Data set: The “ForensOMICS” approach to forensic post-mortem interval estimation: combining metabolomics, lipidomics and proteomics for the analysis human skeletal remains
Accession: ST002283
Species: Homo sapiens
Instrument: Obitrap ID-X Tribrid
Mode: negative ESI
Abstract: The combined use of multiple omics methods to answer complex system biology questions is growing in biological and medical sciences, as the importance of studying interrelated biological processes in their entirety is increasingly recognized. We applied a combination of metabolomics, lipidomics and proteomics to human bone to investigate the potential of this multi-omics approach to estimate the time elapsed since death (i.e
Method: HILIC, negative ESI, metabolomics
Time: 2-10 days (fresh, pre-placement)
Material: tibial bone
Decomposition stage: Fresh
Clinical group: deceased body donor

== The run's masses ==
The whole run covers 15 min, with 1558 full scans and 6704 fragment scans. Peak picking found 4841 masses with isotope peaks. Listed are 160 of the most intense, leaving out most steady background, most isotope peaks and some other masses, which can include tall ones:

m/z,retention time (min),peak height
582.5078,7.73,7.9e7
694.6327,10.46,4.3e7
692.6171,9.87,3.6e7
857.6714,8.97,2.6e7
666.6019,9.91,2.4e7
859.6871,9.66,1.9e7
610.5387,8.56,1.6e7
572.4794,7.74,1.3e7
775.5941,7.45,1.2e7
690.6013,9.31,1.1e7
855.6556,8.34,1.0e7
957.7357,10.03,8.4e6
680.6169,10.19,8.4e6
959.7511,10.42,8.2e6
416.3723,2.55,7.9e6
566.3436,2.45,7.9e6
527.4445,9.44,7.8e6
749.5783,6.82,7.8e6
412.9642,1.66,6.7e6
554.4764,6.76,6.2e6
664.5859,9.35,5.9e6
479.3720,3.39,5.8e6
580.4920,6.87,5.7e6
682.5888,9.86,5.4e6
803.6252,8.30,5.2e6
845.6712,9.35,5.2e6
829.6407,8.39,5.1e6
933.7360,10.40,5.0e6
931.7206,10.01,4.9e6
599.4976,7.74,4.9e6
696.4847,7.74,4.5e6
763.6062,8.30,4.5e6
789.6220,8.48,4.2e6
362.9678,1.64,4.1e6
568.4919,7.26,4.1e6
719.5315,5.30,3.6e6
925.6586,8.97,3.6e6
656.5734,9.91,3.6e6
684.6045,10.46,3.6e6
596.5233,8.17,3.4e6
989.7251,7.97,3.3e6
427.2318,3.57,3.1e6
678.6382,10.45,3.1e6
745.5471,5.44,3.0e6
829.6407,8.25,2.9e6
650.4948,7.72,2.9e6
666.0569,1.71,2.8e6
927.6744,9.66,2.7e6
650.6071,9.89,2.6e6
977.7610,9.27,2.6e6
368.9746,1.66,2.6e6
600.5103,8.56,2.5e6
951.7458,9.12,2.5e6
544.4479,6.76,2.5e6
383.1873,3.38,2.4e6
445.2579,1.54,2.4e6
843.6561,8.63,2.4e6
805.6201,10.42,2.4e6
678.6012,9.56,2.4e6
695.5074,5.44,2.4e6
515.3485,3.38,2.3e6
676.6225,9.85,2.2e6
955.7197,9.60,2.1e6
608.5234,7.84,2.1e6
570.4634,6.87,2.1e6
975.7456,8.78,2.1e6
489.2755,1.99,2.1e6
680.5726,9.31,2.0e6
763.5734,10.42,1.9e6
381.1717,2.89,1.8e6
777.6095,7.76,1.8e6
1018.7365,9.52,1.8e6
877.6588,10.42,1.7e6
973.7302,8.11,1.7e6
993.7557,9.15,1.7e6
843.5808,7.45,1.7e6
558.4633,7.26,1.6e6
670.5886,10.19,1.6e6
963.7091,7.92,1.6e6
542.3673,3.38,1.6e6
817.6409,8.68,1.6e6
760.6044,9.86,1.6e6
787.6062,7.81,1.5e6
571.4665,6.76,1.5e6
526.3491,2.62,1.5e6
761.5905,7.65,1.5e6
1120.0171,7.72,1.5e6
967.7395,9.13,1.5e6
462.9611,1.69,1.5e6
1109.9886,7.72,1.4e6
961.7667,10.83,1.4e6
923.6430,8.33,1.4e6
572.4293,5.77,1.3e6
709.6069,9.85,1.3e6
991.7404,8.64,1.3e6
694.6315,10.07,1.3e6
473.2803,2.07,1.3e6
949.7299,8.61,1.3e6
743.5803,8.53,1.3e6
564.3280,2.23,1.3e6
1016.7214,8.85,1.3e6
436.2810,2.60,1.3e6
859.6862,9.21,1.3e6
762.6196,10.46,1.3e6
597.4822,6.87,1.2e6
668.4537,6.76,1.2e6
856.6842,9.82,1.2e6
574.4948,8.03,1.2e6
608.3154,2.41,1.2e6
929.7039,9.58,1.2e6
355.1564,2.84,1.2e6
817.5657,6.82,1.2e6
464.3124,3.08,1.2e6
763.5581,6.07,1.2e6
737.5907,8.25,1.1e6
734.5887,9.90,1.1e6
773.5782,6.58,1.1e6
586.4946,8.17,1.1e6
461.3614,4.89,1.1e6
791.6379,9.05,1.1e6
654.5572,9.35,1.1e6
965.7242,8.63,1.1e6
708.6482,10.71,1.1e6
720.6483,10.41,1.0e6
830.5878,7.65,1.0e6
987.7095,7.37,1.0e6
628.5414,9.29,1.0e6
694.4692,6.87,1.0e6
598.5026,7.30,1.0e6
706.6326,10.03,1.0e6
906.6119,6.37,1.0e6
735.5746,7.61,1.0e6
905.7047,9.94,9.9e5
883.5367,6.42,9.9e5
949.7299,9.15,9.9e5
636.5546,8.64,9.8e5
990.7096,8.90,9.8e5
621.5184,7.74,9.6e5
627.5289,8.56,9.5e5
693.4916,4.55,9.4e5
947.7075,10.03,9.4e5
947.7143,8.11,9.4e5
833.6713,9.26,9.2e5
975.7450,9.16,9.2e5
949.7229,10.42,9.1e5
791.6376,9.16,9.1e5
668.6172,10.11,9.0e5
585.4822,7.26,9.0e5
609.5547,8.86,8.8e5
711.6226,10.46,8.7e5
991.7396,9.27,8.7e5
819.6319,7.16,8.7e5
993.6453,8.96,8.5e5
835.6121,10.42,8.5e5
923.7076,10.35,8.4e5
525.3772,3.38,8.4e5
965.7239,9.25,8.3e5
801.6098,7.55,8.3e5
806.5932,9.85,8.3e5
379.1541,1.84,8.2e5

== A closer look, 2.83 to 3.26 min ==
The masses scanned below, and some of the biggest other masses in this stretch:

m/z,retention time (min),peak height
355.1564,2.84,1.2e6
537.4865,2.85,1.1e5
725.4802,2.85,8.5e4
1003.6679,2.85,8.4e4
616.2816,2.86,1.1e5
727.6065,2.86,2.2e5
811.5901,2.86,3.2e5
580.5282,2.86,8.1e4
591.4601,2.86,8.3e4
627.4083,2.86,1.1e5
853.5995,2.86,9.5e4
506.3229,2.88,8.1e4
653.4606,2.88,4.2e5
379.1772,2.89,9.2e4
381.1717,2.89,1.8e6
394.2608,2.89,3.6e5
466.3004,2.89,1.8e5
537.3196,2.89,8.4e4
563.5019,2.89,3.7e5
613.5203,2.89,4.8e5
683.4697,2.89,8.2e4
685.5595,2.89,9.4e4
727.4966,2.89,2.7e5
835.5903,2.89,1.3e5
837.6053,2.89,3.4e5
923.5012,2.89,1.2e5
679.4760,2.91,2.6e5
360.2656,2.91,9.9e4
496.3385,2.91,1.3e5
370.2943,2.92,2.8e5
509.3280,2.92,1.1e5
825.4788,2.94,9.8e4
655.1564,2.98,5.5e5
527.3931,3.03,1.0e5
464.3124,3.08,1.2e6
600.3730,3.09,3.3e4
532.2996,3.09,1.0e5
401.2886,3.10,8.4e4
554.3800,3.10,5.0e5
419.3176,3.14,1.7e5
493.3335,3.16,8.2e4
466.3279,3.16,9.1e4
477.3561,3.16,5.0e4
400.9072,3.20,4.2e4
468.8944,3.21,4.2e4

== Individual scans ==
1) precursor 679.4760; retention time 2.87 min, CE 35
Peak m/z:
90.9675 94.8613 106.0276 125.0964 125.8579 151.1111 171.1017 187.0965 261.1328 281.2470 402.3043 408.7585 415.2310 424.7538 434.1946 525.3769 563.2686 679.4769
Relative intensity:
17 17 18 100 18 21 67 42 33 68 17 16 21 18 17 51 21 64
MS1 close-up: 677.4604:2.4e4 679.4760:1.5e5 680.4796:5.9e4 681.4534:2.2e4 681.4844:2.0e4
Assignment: Tentative composition C39H67O9-.
Fragment ions: 679.4769 C39H67O9- precursor | 525.3769 C30H53O7- | 415.2310 C21H35O8- | 281.2470 C18H33O2- | 261.1328 C12H21O6- | 187.0965 C9H15O4- | 171.1017 C9H15O3- | 151.1111 C10H15O- | 125.0964 C8H13O-

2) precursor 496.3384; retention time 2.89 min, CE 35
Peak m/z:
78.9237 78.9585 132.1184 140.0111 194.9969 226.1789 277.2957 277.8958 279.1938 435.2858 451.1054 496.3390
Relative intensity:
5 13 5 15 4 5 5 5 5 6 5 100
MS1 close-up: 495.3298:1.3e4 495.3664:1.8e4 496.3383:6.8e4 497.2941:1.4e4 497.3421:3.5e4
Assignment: Ion C24H51NO7P-, likely [M-H]- of C24H52NO7P; structure open. Confidence 0.81. Likely class: Glycerophospholipids. A better scan would help confirm this.
Fragment ions: 496.3390 C24H51NO7P- precursor | 435.2858 C22H44O6P- | 226.1789 C13H24NO2- | 140.0111 C2H7NO4P- | 78.9585 O3P-
Possible structures for C24H52NO7P [M-H]- (probability): 1-(2-methoxy-octadecanyl)-glycero-3-phosphoethanolamine, CCCCCCCCCCCCCCCCC(COCC(O)COP(=O)(O)OCCN)OC (40%) | none of these (60%)

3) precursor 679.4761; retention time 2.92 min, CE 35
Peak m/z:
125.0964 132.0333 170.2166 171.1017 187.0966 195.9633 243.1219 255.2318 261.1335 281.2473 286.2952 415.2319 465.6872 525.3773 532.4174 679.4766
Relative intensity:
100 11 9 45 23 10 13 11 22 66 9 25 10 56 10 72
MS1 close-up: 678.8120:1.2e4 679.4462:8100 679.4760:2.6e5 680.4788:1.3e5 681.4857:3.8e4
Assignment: Tentative composition C39H67O9-.
Fragment ions: 679.4766 C39H67O9- precursor | 525.3773 C30H53O7- | 415.2319 C21H35O8- | 281.2473 C18H33O2- | 261.1335 C12H21O6- | 255.2318 C16H31O2- | 243.1219 C12H19O5- | 187.0966 C9H15O4- | 171.1017 C9H15O3- | 125.0964 C8H13O-

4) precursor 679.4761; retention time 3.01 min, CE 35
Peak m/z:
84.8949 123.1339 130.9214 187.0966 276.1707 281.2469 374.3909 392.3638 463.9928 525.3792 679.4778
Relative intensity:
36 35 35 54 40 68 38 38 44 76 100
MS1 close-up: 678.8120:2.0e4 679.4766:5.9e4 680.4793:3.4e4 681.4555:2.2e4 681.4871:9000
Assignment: Tentative composition C39H67O9-.
Fragment ions: 679.4778 C39H67O9- precursor | 525.3792 C30H53O7- | 281.2469 C18H33O2- | 187.0966 C9H15O4-

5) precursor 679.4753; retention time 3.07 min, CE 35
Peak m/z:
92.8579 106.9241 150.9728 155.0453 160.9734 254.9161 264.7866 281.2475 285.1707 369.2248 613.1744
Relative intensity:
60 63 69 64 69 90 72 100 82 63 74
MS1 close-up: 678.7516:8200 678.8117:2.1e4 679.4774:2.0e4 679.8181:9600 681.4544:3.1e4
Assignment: Composition C39H67O9-; not identified further. A better scan would help confirm this. Much of the strong signal is not assigned to this ion.

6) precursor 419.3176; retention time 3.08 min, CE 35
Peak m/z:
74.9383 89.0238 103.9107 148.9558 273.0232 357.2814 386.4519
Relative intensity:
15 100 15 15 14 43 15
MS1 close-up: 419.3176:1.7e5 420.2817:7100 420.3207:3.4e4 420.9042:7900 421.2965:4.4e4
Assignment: Candidate ion formulas, none certain: C26H43O4- 0.40. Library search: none.

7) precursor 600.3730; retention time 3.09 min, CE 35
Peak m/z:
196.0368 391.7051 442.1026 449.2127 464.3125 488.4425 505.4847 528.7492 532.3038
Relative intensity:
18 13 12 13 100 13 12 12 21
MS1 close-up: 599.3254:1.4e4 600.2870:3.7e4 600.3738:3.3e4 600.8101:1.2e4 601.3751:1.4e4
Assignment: Candidate ion formulas, none certain: C31H54NO10- 0.41. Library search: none. The spectrum may be mixed.

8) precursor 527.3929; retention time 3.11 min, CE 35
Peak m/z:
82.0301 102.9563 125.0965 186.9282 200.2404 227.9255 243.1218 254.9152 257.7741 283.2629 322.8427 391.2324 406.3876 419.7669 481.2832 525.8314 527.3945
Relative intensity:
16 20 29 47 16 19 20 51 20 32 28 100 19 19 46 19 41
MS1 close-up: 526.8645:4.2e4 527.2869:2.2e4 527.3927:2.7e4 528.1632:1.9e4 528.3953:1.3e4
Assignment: Composition C30H55O7-; not identified further. A better scan would help confirm this. Much of the strong signal is not assigned to this ion. The spectrum may be mixed.

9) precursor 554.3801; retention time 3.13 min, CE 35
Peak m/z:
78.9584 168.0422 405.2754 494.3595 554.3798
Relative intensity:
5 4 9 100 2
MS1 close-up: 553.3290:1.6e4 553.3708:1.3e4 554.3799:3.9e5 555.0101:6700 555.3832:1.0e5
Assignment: A weak lead: LPC O-18:0, C26H56NO6P, [M+HCOO]-. Confidence 0.61.
Fragment ions: 554.3798 C27H57NO8P- precursor | 494.3595 C25H53NO6P- | 405.2754 C21H42O5P- | 78.9584 O3P-

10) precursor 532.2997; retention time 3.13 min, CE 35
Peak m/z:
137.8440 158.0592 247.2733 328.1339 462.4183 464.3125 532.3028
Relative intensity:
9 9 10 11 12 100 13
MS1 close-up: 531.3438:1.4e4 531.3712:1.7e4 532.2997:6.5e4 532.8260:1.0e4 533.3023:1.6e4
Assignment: A weak lead: LPE O-18:1, C23H48NO6P, [M-H+HCOONa]-. This ion alone may not settle the call. Confidence 0.68.

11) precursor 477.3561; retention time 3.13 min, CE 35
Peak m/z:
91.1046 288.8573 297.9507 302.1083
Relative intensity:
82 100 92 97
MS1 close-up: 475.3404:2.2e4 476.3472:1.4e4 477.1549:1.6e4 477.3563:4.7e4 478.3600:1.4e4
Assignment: Tentative composition C29H49O5-. This ion alone may not settle the call.

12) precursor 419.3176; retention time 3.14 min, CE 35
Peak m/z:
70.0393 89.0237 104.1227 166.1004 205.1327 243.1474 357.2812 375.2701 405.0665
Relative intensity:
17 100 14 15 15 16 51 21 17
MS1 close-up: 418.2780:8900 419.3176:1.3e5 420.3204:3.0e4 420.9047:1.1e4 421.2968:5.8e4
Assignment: Formula: undetermined. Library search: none.

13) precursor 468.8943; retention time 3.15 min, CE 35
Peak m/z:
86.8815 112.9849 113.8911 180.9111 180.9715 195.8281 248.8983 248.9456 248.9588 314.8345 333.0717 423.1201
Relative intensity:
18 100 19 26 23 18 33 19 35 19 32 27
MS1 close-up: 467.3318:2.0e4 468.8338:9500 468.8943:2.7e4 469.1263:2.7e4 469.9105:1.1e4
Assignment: Likely inorganic or metal-containing ion. Confidence 0.65. The spectrum may be mixed.

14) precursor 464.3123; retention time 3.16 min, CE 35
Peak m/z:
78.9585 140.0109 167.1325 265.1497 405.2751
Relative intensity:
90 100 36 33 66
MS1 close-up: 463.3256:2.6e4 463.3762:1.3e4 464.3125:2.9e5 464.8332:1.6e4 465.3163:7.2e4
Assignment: Comes out with scan 10, and the two masses fit one molecule, C23H48NO6P, as [M-H+HCOONa]- there and [M-H]- here. Likely the lipid LPE O-18:1 (C23H48NO6P, [M-H]-). Confidence 0.72.
Fragment ions: 405.2751 C21H42O5P- | 140.0109 C2H7NO4P- | 78.9585 O3P-

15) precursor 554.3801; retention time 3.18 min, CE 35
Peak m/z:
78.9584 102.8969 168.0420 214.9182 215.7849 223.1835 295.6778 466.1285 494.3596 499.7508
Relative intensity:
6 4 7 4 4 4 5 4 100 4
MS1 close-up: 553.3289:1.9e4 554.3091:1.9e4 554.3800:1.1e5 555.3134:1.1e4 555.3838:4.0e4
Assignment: A weak lead: LPC O-18:0, C26H56NO6P, [M+HCOO]-. Confidence 0.60.
Fragment ions: 494.3596 C25H53NO6P- | 168.0420 C4H11NO4P- | 78.9584 O3P-

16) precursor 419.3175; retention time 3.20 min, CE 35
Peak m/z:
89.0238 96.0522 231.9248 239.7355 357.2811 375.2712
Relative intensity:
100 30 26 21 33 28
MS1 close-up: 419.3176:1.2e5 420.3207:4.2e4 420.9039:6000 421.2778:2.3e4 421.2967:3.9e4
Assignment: Candidate ion formulas, none certain: C26H43O4- 0.52. The first would be C26H44O4 as [M-H]-. If C26H43O4-: fragment formulas: 357.2811 C24H37O2-, 89.0238 C3H5O3-. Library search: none.

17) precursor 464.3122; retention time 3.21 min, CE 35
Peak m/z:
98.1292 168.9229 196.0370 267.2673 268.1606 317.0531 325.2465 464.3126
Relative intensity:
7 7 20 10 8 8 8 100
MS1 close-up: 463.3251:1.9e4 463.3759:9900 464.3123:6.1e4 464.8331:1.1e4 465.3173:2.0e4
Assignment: Comes out with scan 10, and together they fit one molecule, C23H48NO6P, as [M-H+HCOONa]- there and [M-H]- here. The ion is then C23H47NO6P-.

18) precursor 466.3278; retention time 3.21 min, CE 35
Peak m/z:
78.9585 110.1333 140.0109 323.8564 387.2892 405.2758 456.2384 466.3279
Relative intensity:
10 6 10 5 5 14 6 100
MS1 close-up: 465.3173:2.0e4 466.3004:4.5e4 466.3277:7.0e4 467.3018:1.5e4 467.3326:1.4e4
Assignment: Composition C23H49NO6P-; not identified further. Confidence 1.00.
Fragment ions: 466.3279 C23H49NO6P- precursor | 405.2758 C21H42O5P- | 140.0109 C2H7NO4P- | 78.9585 O3P-

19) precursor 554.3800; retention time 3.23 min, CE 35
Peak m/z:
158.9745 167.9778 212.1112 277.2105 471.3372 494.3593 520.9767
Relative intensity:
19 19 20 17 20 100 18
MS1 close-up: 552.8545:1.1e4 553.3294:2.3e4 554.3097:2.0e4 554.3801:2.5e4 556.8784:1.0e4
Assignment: A weak lead: LPC O-18:0, C26H56NO6P, [M+HCOO]-. A better scan would help confirm this. Confidence 0.57.
Fragment ions: 494.3593 C25H53NO6P-

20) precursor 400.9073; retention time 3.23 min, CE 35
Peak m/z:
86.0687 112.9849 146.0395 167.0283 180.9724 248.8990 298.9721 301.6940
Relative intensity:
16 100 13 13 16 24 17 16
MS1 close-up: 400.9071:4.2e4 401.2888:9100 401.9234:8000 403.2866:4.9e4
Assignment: Likely inorganic or metal-containing ion. Confidence 0.65.

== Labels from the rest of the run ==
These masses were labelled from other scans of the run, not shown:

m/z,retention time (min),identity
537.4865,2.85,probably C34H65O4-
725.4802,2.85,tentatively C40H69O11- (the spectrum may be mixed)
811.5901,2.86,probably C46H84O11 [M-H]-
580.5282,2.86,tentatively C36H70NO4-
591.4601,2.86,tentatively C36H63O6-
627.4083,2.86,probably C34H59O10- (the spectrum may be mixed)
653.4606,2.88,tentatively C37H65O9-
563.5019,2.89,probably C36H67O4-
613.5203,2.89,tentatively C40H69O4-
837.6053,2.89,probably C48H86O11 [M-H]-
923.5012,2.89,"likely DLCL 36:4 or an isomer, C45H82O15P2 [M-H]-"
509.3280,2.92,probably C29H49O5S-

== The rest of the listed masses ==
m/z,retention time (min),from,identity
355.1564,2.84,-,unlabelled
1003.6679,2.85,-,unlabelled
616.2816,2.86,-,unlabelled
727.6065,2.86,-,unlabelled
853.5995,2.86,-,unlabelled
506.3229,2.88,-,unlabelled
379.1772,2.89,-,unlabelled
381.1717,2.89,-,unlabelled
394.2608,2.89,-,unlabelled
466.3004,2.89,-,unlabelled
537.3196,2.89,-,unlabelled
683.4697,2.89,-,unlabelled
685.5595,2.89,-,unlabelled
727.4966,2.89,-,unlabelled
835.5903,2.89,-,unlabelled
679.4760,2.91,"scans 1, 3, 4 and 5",tentatively C39H67O9-
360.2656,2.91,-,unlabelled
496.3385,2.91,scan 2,probably C24H52NO7P [M-H]-
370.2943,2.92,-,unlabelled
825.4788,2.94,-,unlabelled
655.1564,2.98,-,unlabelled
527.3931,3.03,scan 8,probably C30H55O7- (the spectrum may be mixed)
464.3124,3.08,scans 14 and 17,"likely LPE O-18:1, C23H48NO6P [M-H]-"
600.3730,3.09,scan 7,unlabelled
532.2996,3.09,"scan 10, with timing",probably [M-H+HCOONa]- of the molecule that gives 464.3124 (likely LPE O-18:1)
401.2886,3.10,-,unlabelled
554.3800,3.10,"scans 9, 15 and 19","tentatively LPC O-18:0, C26H56NO6P [M+HCOO]-"
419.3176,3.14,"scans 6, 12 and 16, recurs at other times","unlabelled (perhaps background, or a peak's tail)"
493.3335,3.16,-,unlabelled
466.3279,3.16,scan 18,C23H49NO6P-
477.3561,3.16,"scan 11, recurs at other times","tentatively C29H49O5- (perhaps background, or a peak's tail)"
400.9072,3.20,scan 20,probably an inorganic or metal-containing ion
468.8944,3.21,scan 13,probably an inorganic or metal-containing ion

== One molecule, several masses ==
- At 3.08 min, 2 masses probably come from one molecule, likely LPE O-18:1 (C23H48NO6P): 464.3124 [M-H]- and 532.2996 [M-H+HCOONa]-.